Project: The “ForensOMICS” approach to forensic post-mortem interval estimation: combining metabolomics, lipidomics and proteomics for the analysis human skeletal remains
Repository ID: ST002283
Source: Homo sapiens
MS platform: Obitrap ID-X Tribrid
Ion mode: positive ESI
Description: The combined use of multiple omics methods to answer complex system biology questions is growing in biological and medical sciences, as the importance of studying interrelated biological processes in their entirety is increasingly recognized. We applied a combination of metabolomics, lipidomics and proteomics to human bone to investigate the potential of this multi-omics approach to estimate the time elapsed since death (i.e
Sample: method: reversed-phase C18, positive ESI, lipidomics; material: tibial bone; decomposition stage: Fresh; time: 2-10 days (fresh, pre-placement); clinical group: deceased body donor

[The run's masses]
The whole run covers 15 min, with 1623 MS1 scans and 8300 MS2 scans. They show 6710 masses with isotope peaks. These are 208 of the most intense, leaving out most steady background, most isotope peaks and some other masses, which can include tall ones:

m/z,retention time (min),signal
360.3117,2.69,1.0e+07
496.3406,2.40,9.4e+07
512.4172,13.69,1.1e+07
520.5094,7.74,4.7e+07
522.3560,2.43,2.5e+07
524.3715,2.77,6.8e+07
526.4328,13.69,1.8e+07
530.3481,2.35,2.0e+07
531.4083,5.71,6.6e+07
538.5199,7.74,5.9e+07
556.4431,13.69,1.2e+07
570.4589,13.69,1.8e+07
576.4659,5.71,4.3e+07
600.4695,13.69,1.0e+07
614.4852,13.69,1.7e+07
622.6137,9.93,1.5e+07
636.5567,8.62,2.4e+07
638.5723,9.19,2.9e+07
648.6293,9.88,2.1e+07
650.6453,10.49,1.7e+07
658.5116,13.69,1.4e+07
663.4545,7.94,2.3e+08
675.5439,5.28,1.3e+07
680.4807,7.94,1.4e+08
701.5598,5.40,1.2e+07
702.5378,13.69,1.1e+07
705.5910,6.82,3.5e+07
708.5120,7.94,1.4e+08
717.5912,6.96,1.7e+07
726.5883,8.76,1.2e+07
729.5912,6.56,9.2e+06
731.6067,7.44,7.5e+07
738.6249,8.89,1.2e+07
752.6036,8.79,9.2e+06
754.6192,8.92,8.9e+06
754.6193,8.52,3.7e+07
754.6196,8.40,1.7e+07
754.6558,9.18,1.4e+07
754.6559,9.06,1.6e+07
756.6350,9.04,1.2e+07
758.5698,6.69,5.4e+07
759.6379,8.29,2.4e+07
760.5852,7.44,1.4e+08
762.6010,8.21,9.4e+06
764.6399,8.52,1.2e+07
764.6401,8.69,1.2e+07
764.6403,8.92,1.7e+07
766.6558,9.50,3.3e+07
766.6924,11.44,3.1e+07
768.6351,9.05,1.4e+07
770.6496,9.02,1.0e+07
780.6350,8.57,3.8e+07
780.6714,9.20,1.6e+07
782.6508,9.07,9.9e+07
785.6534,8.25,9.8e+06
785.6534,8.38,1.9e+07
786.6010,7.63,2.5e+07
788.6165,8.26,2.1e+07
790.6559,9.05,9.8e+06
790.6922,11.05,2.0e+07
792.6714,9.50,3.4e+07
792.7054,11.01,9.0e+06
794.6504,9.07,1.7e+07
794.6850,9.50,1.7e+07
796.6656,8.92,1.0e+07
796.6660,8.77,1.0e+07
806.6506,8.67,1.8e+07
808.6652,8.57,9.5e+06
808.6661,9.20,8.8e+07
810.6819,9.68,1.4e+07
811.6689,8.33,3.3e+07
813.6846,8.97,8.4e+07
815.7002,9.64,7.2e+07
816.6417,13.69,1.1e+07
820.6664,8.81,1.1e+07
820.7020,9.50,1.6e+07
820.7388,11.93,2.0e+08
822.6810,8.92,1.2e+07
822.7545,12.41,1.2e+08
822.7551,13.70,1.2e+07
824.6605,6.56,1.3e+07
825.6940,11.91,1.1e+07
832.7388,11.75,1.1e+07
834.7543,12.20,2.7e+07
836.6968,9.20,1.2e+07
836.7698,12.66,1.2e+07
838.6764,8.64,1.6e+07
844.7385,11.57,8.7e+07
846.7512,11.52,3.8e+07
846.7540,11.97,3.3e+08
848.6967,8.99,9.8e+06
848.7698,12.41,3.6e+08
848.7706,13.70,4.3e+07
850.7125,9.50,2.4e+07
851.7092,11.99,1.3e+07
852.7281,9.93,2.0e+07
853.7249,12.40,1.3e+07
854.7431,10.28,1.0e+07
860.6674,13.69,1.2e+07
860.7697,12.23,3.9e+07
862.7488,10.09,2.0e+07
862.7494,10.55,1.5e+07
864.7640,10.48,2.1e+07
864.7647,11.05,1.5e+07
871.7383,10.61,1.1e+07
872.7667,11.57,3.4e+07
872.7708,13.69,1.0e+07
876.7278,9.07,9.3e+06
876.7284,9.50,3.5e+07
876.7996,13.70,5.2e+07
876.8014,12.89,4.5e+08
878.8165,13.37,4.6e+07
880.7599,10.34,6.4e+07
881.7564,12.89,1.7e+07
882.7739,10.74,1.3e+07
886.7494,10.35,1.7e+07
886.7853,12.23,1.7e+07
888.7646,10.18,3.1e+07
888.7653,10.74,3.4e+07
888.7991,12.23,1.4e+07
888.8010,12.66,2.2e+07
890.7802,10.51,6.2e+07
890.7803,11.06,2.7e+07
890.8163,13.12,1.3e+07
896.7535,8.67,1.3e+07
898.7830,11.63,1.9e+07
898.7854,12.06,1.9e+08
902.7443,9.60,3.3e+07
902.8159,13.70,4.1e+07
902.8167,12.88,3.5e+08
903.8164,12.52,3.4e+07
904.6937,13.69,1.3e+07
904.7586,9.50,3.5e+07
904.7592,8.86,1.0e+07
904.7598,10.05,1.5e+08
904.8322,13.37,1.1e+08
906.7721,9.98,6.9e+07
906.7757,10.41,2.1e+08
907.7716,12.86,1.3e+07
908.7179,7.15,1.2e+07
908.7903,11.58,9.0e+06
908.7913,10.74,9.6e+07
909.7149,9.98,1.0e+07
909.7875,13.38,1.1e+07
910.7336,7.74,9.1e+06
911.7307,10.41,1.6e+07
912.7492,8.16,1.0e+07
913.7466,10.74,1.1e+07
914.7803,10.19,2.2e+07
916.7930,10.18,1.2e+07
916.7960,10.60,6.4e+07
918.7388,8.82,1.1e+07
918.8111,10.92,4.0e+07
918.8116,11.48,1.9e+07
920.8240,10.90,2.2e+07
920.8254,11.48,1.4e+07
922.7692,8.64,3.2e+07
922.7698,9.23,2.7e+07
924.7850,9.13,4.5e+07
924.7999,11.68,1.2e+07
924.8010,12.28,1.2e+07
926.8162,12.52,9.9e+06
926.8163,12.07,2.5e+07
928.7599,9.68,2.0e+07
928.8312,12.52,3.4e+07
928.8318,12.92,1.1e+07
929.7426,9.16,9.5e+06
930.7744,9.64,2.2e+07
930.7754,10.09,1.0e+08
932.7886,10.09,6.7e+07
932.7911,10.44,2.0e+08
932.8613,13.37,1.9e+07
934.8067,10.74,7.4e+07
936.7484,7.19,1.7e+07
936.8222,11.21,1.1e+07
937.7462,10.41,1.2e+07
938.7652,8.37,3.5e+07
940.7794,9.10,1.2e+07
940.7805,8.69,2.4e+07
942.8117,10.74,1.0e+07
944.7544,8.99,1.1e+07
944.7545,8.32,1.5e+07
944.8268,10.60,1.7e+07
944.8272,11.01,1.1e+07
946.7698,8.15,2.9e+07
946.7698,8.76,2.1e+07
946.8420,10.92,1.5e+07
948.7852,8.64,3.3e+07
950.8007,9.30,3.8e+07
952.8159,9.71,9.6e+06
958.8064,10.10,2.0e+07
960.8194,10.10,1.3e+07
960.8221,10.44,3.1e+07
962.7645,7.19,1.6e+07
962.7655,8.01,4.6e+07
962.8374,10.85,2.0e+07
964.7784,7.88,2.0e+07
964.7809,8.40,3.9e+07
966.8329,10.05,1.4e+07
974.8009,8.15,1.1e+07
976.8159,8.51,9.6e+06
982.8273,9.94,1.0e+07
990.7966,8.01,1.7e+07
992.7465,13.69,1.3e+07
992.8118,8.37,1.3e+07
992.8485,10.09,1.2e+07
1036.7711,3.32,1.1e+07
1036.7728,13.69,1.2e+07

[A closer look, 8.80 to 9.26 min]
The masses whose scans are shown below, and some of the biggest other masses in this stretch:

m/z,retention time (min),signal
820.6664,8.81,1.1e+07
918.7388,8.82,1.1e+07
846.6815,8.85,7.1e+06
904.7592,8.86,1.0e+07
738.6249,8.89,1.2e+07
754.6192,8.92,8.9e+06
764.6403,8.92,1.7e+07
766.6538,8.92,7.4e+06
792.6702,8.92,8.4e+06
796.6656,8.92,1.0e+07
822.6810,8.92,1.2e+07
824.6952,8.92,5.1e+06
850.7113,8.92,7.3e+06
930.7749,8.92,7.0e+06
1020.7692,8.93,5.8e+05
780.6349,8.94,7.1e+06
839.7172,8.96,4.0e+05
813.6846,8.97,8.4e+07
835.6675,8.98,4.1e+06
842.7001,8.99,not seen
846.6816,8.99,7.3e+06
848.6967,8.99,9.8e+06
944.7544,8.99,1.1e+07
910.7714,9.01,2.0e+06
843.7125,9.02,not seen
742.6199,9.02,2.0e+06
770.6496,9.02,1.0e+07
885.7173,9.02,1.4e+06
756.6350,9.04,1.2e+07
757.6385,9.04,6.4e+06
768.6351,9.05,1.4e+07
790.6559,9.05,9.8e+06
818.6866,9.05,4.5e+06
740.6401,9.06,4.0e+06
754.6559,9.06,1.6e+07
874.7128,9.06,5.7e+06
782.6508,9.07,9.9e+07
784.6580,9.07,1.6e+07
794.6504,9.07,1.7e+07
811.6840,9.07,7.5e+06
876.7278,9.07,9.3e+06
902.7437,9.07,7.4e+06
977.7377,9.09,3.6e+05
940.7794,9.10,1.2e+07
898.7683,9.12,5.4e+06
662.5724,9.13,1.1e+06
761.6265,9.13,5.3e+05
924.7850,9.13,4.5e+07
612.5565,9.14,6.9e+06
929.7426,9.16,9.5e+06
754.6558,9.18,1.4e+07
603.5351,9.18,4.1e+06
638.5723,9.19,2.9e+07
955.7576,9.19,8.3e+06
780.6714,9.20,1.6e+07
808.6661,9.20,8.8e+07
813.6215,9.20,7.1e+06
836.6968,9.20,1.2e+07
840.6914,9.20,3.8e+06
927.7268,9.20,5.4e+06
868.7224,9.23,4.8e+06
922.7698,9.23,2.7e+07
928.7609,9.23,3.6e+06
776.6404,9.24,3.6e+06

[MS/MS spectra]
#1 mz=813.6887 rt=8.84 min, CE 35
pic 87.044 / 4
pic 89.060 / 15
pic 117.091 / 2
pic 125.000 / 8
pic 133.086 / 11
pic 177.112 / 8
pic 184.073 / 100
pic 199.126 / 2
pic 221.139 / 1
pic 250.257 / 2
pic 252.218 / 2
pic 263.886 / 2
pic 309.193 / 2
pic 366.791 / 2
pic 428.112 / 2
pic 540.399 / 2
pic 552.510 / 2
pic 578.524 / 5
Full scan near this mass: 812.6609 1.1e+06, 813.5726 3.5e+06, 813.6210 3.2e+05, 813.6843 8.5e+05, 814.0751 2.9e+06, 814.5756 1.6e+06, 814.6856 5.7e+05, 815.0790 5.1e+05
[M+H]+ of SM 42:2;O2, C47H93N2O6P. (p = 0.97).
Fragment ions: 125.000 C2H6O4P+; 184.073 C5H15NO4P+; 578.524 C33H73NO4P+

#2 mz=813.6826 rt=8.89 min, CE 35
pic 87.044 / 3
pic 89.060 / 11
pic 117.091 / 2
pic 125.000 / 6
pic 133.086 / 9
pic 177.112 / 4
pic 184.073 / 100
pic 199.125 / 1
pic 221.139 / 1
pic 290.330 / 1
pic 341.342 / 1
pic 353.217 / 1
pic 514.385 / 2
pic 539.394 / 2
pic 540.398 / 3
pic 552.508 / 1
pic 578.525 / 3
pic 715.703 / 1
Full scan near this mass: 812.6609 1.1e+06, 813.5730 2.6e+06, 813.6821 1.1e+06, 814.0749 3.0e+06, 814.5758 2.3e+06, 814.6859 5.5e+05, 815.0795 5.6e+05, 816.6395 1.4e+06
[M+H]+ of SM 42:2;O2, C47H93N2O6P. (p = 0.97).
Fragment ions: 125.000 C2H6O4P+; 184.073 C5H15NO4P+

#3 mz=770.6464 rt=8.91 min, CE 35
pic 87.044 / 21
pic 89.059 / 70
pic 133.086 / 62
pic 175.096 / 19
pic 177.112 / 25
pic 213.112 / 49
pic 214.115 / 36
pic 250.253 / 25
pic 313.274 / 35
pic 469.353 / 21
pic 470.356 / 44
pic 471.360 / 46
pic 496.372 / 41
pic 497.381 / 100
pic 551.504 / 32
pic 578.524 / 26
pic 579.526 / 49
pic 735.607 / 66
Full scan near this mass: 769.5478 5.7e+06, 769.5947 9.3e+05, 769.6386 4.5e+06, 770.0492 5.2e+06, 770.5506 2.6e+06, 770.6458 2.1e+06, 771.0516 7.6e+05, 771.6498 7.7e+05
Best ion formula, uncertain: C45H88NO8+. This scan alone may not settle the call. (p = 0.74) The spectrum may be mixed.
Fragment ions: 87.044 C4H7O2+; 175.096 C8H15O4+; 213.112 C11H17O4+; 250.253 C17H32N+; 313.274 C19H37O3+; 469.353 C27H49O6+; 497.381 C29H53O6+; 551.504 C35H67O4+

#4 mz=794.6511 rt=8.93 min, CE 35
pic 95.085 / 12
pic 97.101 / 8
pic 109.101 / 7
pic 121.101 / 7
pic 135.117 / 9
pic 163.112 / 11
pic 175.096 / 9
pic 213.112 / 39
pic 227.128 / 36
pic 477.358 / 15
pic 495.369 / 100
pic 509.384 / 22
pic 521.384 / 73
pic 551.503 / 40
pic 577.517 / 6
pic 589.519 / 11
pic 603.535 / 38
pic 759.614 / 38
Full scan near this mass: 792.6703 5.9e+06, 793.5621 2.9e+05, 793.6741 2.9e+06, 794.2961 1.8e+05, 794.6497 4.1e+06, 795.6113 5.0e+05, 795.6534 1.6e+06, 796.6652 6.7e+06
Likely formula C47H84O8 ([M+NH4]+, ion C47H88NO8+). (p = 0.94).
Fragment ions: 95.085 C7H11+; 97.101 C7H13+; 109.101 C8H13+; 135.117 C10H15+; 163.112 C11H15O+; 175.096 C8H15O4+; 213.112 C11H17O4+; 227.128 C12H19O4+; 477.358 C29H49O5+; 495.369 C29H51O6+; 509.384 C30H53O6+; 521.384 C31H53O6+; 551.503 C35H67O4+; 577.517 C37H69O4+; 589.519 C38H69O4+; 603.535 C39H71O4+ (C8H17NO4 lost); 759.614 C47H83O7+ (H2O + NH3 lost)

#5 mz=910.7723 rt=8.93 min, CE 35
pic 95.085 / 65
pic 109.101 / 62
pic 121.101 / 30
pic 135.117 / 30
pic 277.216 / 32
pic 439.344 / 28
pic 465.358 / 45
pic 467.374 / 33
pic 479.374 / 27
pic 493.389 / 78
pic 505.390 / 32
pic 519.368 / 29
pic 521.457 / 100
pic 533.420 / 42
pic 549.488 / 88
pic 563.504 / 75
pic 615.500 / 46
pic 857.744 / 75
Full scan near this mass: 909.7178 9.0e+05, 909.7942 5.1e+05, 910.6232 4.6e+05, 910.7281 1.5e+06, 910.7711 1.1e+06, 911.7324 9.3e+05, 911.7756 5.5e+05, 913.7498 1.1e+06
By mass alone: 135.117 C10H15+, 109.101 C8H13+, 95.085 C7H11+. No confident formula. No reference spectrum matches. The spectrum may be mixed.

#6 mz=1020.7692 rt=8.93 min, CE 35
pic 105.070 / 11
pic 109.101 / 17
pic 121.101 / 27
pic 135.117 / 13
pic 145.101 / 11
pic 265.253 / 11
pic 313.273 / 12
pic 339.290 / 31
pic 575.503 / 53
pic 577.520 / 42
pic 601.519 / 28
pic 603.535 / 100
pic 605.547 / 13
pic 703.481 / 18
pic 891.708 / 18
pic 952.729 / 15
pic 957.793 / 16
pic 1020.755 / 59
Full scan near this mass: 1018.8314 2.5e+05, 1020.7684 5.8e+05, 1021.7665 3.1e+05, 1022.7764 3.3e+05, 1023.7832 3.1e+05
By mass alone: 145.101 C11H13+, 135.117 C10H15+, 109.101 C8H13+, 105.070 C8H9+. No confident formula. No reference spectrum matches.

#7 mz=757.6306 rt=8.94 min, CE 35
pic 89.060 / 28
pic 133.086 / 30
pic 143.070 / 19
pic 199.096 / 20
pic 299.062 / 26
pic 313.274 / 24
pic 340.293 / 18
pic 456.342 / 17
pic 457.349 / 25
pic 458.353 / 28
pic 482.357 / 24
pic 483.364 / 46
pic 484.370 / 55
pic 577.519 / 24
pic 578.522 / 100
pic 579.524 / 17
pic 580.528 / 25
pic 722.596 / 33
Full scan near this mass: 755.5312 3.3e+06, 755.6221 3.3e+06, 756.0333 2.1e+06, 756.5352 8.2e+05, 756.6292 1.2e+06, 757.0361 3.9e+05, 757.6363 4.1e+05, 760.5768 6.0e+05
Likely siloxane background ion. This scan alone may not settle the call. (p = 0.92)

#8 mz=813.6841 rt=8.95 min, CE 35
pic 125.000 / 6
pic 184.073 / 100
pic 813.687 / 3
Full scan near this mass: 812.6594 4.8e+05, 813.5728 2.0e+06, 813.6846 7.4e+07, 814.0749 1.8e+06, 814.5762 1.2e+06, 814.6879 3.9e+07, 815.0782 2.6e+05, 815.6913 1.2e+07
Likely formula C47H93N2O6P ([M+H]+, ion C47H94N2O6P+). (p = 0.87).
Fragment ions: 125.000 C2H6O4P+; 184.073 C5H15NO4P+; 813.687 C47H94N2O6P+ (precursor)

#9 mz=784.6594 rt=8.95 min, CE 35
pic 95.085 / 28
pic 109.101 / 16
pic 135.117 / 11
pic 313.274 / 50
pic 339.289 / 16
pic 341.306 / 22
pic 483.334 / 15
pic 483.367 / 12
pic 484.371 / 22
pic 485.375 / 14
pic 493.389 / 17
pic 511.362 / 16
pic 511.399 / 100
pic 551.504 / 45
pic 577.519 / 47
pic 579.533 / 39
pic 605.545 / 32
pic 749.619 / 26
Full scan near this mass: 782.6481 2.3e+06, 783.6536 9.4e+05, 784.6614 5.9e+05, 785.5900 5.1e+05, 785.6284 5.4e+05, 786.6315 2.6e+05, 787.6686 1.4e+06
Neutral losses: H2O + NH3 to 749.619. By mass alone: 135.117 C10H15+, 109.101 C8H13+, 95.085 C7H11+. No confident formula. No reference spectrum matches.

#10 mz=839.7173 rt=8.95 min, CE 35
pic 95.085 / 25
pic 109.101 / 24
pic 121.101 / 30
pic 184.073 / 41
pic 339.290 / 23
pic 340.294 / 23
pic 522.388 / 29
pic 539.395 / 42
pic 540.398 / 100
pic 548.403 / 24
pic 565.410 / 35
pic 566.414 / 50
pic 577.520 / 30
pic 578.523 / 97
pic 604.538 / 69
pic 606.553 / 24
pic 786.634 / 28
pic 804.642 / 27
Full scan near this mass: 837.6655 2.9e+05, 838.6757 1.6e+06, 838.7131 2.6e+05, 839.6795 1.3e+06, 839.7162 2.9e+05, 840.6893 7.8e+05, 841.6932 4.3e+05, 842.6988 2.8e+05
By mass alone: 109.101 C8H13+, 95.085 C7H11+. No confident formula. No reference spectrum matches. The spectrum may be mixed.

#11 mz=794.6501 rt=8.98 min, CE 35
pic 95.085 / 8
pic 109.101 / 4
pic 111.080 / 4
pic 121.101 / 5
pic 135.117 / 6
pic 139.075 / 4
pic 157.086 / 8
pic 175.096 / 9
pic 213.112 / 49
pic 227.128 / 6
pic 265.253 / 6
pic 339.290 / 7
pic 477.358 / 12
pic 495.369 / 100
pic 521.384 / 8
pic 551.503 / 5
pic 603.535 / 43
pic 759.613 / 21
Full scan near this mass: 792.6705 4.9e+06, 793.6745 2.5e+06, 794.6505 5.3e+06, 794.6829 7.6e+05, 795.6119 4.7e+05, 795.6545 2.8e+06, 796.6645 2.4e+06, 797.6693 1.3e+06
Likely formula C47H84O8 ([M+NH4]+, ion C47H88NO8+). (p = 0.98). Likely class: Glycerolipids.
Fragment ions: 95.085 C7H11+; 109.101 C8H13+; 111.080 C7H11O+; 135.117 C10H15+; 157.086 C8H13O3+; 175.096 C8H15O4+; 213.112 C11H17O4+; 227.128 C12H19O4+; 265.253 C18H33O+; 339.290 C21H39O3+; 477.358 C29H49O5+; 495.369 C29H51O6+; 521.384 C31H53O6+; 551.503 C35H67O4+; 603.535 C39H71O4+ (C8H17NO4 lost); 759.613 C47H83O7+ (H2O + NH3 lost)

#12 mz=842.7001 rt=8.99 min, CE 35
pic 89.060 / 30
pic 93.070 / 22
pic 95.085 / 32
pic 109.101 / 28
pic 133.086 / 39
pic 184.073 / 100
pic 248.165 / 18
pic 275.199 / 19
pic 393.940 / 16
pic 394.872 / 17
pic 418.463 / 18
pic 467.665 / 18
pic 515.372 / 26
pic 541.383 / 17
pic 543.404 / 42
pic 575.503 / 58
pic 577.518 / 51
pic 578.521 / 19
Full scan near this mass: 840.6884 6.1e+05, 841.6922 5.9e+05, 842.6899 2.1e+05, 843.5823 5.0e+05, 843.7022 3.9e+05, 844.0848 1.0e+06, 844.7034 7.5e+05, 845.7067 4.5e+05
Formula only (level 4): ion C49H97NO7P+; adduct uncertain.
Fragment ions: 93.070 C7H9+; 95.085 C7H11+; 109.101 C8H13+; 184.073 C5H15NO4P+; 248.165 C15H22NO2+; 275.199 C18H27O2+; 575.503 C37H67O4+; 577.518 C37H69O4+

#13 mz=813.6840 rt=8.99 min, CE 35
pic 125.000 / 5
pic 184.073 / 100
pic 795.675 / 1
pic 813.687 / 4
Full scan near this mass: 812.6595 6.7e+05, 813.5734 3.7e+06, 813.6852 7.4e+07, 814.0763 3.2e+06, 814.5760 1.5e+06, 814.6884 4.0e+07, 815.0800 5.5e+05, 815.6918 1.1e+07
Likely formula C47H93N2O6P ([M+H]+, ion C47H94N2O6P+). (p = 0.95).
Fragment ions: 125.000 C2H6O4P+; 184.073 C5H15NO4P+; 813.687 C47H94N2O6P+ (precursor)

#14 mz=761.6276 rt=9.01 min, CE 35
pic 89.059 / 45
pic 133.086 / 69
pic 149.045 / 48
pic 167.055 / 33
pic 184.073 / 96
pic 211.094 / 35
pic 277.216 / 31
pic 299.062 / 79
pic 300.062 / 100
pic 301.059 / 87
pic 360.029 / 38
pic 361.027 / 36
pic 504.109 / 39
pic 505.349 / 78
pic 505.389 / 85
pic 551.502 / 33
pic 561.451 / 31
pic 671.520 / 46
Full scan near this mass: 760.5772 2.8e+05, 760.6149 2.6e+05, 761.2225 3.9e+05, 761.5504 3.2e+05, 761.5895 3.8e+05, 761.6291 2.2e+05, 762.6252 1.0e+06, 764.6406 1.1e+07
By mass alone: 89.059 C4H9O2+. Often a marker: 89.059 (polyethylene glycol unit); isomers are possible. No confident formula. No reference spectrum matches. The spectrum may be mixed.

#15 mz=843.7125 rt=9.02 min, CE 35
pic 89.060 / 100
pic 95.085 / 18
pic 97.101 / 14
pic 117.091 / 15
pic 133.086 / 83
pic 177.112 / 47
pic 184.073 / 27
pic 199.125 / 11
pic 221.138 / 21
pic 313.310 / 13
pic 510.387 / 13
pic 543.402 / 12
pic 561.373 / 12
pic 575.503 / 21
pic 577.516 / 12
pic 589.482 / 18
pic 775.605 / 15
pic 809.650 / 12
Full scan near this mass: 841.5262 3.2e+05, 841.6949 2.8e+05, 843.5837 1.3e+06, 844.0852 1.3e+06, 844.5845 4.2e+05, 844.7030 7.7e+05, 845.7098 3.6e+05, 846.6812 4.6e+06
By mass alone: 97.101 C7H13+, 95.085 C7H11+, 89.060 C4H9O2+. Often a marker: 89.060 (polyethylene glycol unit); isomers are possible. No confident formula. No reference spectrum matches.

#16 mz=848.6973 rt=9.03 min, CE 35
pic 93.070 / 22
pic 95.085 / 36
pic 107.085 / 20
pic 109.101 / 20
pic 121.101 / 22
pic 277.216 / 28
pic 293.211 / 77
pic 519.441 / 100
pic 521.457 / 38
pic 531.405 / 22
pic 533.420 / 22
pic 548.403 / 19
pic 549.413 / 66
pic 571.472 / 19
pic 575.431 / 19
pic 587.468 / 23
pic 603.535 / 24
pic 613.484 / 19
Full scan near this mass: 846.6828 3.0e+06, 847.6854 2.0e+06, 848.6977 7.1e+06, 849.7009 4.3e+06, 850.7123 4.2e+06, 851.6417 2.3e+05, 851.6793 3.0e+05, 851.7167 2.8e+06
Ion C51H94NO8+; neutral C51H90O8, RDBE 7; structure open.
Fragment ions: 93.070 C7H9+; 95.085 C7H11+; 107.085 C8H11+; 109.101 C8H13+; 277.216 C18H29O2+; 293.211 C18H29O3+; 519.441 C33H59O4+; 521.457 C33H61O4+; 531.405 C33H55O5+; 533.420 C33H57O5+; 549.413 C33H57O6+; 571.472 C37H63O4+; 575.431 C35H59O6+; 587.468 C37H63O5+; 603.535 C39H71O4+

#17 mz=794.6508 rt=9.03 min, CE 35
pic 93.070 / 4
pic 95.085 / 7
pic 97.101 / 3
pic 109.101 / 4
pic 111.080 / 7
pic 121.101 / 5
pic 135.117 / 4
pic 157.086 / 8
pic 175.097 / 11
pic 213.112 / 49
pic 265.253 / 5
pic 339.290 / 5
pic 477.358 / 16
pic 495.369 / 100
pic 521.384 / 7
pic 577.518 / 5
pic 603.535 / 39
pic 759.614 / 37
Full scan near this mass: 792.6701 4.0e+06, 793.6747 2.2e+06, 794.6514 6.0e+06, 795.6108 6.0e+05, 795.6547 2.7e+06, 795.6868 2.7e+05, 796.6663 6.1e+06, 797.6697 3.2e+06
Likely formula C47H84O8 ([M+NH4]+, ion C47H88NO8+). (p = 0.99).
Fragment ions: 95.085 C7H11+; 111.080 C7H11O+; 157.086 C8H13O3+; 175.097 C8H15O4+; 213.112 C11H17O4+; 265.253 C18H33O+; 339.290 C21H39O3+; 477.358 C29H49O5+; 495.369 C29H51O6+; 521.384 C31H53O6+; 577.518 C37H69O4+; 603.535 C39H71O4+ (C8H17NO4 lost); 759.614 C47H83O7+ (H2O + NH3 lost)

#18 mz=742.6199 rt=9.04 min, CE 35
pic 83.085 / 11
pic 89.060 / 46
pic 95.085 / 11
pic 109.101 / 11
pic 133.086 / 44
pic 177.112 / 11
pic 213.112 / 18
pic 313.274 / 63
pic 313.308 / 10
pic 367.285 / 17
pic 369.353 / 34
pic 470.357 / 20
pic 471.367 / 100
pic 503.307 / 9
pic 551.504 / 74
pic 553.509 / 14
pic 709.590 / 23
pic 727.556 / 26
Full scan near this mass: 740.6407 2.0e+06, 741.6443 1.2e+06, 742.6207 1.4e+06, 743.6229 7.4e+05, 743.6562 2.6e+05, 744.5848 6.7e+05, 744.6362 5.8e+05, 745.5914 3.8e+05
Likely formula C43H80O8 ([M+NH4]+, ion C43H84NO8+). (p = 0.85).
Fragment ions: 83.085 C6H11+; 95.085 C7H11+; 109.101 C8H13+; 213.112 C11H17O4+; 313.274 C19H37O3+; 313.308 C20H41O2+; 367.285 C22H39O4+; 369.353 C27H45+; 471.367 C27H51O6+; 551.504 C35H67O4+ (C8H17NO4 lost)

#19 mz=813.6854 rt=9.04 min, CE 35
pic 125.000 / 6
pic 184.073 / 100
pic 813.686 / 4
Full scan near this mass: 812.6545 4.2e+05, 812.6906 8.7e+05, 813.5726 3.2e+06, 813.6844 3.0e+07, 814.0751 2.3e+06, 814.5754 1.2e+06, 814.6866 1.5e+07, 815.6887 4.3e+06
Likely formula C47H93N2O6P ([M+H]+, ion C47H94N2O6P+). (p = 0.91). Likely class: Sphingolipids.
Fragment ions: 125.000 C2H6O4P+; 184.073 C5H15NO4P+; 813.686 C47H94N2O6P+ (precursor)

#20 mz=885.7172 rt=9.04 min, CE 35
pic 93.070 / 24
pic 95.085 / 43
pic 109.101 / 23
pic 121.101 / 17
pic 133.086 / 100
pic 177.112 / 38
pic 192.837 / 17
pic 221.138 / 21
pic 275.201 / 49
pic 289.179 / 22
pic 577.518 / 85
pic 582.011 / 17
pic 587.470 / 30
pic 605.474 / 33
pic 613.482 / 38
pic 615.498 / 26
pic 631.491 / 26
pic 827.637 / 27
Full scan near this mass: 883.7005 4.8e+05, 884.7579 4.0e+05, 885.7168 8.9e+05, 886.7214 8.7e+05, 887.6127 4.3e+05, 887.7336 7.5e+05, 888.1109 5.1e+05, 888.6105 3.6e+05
By mass alone: 109.101 C8H13+, 95.085 C7H11+, 93.070 C7H9+. No confident formula. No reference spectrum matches.

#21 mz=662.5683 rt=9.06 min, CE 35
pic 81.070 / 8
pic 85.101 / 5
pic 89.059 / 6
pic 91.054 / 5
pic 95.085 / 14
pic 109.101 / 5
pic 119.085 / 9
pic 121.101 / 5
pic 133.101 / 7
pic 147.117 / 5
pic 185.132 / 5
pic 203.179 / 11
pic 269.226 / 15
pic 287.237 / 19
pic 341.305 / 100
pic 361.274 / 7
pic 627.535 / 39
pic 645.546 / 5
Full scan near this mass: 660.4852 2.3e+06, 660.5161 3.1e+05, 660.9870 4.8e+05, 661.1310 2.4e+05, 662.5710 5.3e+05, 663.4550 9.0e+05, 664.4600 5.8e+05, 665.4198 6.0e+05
[M+NH4]+ of DG 18:0_20:4, C41H72O5 (rule-based lipid annotation).
Fragment ions: 81.070 C6H9+; 85.101 C6H13+; 91.054 C7H7+; 95.085 C7H11+; 109.101 C8H13+; 119.085 C9H11+; 147.117 C11H15+; 185.132 C14H17+; 203.179 C15H23+; 269.226 C20H29+; 287.237 C20H31O+; 341.305 C21H41O3+; 361.274 C23H37O3+; 627.535 C41H71O4+ (H2O + NH3 lost); 645.546 C41H73O5+ (NH3 lost)

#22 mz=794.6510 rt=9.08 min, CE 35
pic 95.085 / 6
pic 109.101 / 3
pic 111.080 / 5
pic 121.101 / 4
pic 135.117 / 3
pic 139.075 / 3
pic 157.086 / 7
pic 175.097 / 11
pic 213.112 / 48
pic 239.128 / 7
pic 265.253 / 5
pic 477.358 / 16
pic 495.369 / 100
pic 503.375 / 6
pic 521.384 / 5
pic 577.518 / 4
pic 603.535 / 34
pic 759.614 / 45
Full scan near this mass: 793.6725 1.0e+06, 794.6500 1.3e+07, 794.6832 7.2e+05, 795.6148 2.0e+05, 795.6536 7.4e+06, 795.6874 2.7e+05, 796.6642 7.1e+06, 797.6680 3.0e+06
Likely formula C47H84O8 ([M+NH4]+, ion C47H88NO8+). (p = 0.99).
Fragment ions: 95.085 C7H11+; 111.080 C7H11O+; 157.086 C8H13O3+; 175.097 C8H15O4+; 213.112 C11H17O4+; 239.128 C13H19O4+; 265.253 C18H33O+; 477.358 C29H49O5+; 495.369 C29H51O6+; 521.384 C31H53O6+; 577.518 C37H69O4+; 603.535 C39H71O4+ (C8H17NO4 lost); 759.614 C47H83O7+ (H2O + NH3 lost)

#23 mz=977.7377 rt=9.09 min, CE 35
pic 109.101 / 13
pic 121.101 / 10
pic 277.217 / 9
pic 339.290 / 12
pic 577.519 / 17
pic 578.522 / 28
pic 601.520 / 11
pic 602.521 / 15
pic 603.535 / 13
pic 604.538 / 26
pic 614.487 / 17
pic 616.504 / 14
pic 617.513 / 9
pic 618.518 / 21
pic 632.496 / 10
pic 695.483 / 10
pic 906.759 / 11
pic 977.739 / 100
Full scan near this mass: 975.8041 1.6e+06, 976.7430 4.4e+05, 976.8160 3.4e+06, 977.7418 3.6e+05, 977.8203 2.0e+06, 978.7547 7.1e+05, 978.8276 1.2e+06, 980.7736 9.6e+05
By mass alone: 109.101 C8H13+. No confident formula. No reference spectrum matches. The spectrum may be mixed.

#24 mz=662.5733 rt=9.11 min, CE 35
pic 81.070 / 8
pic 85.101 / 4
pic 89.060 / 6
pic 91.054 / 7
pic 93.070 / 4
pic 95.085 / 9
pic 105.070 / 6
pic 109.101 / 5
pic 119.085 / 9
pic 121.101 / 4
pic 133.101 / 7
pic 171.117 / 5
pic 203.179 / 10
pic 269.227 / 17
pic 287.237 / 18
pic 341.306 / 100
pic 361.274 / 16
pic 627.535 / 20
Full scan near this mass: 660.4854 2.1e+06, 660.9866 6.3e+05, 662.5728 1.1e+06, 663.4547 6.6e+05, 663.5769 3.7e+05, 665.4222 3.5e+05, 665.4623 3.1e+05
DG 18:0_20:4, C41H72O5, [M+NH4]+; diacylglycerol by its class-specific fragments.
Fragment ions: 81.070 C6H9+; 85.101 C6H13+; 91.054 C7H7+; 93.070 C7H9+; 95.085 C7H11+; 105.070 C8H9+; 109.101 C8H13+; 119.085 C9H11+; 171.117 C13H15+; 203.179 C15H23+; 269.227 C20H29+; 287.237 C20H31O+; 341.306 C21H41O3+; 361.274 C23H37O3+; 627.535 C41H71O4+ (H2O + NH3 lost)

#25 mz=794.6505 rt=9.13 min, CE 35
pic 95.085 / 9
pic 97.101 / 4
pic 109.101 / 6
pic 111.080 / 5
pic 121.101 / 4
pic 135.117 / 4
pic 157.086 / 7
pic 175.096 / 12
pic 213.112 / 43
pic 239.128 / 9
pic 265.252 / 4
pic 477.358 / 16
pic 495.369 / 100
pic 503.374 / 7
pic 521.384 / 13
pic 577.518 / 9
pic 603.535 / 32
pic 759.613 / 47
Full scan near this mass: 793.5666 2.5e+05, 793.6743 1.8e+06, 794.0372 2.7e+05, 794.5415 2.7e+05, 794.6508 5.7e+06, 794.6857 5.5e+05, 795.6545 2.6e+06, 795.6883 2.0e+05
Likely formula C47H84O8 ([M+NH4]+, ion C47H88NO8+). (p = 0.99).
Fragment ions: 95.085 C7H11+; 109.101 C8H13+; 111.080 C7H11O+; 135.117 C10H15+; 157.086 C8H13O3+; 175.096 C8H15O4+; 213.112 C11H17O4+; 239.128 C13H19O4+; 265.252 C18H33O+; 477.358 C29H49O5+; 495.369 C29H51O6+; 521.384 C31H53O6+; 577.518 C37H69O4+; 603.535 C39H71O4+ (C8H17NO4 lost); 759.613 C47H83O7+ (H2O + NH3 lost)

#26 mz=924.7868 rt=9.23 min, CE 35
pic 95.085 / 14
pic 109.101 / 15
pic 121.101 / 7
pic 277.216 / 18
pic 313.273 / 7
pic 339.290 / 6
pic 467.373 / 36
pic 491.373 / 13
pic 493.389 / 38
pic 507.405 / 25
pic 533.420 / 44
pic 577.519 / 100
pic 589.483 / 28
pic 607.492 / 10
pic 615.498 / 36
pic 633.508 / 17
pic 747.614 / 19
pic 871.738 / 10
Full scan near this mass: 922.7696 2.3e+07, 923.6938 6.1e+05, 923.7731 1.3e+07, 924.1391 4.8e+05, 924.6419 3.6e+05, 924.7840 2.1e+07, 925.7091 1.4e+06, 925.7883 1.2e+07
Best ion formula, uncertain: C55H106NO9+.
Fragment ions: 95.085 C7H11+; 109.101 C8H13+; 277.216 C18H29O2+; 313.273 C19H37O3+; 339.290 C21H39O3+; 467.373 C28H51O5+; 491.373 C30H51O5+; 493.389 C30H53O5+; 507.405 C31H55O5+; 577.519 C37H69O4+; 607.492 C37H67O6+; 871.738 C55H99O7+ (2 H2O + NH3 lost)

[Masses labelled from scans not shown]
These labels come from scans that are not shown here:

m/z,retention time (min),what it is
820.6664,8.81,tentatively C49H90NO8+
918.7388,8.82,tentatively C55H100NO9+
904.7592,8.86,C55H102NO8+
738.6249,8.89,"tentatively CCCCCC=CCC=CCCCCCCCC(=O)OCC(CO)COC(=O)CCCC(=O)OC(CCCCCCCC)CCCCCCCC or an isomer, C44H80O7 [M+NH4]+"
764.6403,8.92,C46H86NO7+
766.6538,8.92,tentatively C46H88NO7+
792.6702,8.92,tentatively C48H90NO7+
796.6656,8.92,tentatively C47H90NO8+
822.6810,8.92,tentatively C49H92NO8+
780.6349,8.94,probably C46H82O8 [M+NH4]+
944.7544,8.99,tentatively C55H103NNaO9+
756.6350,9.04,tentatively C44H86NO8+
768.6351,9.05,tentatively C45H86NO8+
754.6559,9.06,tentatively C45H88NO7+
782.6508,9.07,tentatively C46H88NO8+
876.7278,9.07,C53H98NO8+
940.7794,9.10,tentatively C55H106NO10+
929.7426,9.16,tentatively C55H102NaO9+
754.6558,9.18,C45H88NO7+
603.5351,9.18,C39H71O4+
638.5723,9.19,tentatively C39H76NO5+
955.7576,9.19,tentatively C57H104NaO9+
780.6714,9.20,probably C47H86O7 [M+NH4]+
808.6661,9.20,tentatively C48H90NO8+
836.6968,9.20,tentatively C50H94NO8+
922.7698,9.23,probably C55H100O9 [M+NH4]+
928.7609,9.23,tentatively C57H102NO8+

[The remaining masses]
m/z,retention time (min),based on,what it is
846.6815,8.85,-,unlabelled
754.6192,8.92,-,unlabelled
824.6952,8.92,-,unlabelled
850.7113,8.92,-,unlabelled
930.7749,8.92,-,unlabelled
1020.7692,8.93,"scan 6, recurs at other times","unlabelled (perhaps background, or a peak's tail)"
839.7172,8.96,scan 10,unlabelled
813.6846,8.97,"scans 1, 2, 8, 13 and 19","SM 42:2;O2, C47H93N2O6P [M+H]+"
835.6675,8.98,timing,probably [M+Na]+ of the molecule that gives 813.6846 (SM 42:2;O2)
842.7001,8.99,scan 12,"C49H97NO7P+ (not in the survey scan, so doubtful)"
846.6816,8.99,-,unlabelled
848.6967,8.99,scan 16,C51H94NO8+
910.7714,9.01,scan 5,unlabelled
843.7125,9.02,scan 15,unlabelled
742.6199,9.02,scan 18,probably C43H80O8 [M+NH4]+
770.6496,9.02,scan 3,tentatively C45H88NO8+ (the spectrum may be mixed)
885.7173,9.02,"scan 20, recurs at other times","unlabelled (perhaps background, or a peak's tail)"
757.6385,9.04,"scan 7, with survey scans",probably an isotope peak of 756.6350
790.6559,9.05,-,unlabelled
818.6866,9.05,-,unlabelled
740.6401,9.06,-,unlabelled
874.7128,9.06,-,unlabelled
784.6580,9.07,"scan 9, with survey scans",probably an isotope peak of 782.6508
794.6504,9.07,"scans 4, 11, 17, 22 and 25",probably C47H84O8 [M+NH4]+
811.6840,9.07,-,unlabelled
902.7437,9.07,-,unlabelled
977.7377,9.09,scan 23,unlabelled
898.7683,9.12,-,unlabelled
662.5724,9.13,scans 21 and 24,"DG 18:0_20:4, C41H72O5 [M+NH4]+"
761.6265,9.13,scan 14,unlabelled
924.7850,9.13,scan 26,tentatively C55H106NO9+
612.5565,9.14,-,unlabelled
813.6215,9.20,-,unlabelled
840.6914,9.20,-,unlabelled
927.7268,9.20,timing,probably [M+Na]+ of the molecule that gives 922.7698 (C55H100O9)
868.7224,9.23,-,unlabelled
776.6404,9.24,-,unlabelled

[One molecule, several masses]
- At 8.97 min, 2 masses probably come from one molecule, SM 42:2;O2 (C47H93N2O6P): 813.6846 [M+H]+ and 835.6675 [M+Na]+.
- At 9.23 min, 2 masses probably come from one molecule, C55H100O9: 922.7698 [M+NH4]+ and 927.7268 [M+Na]+.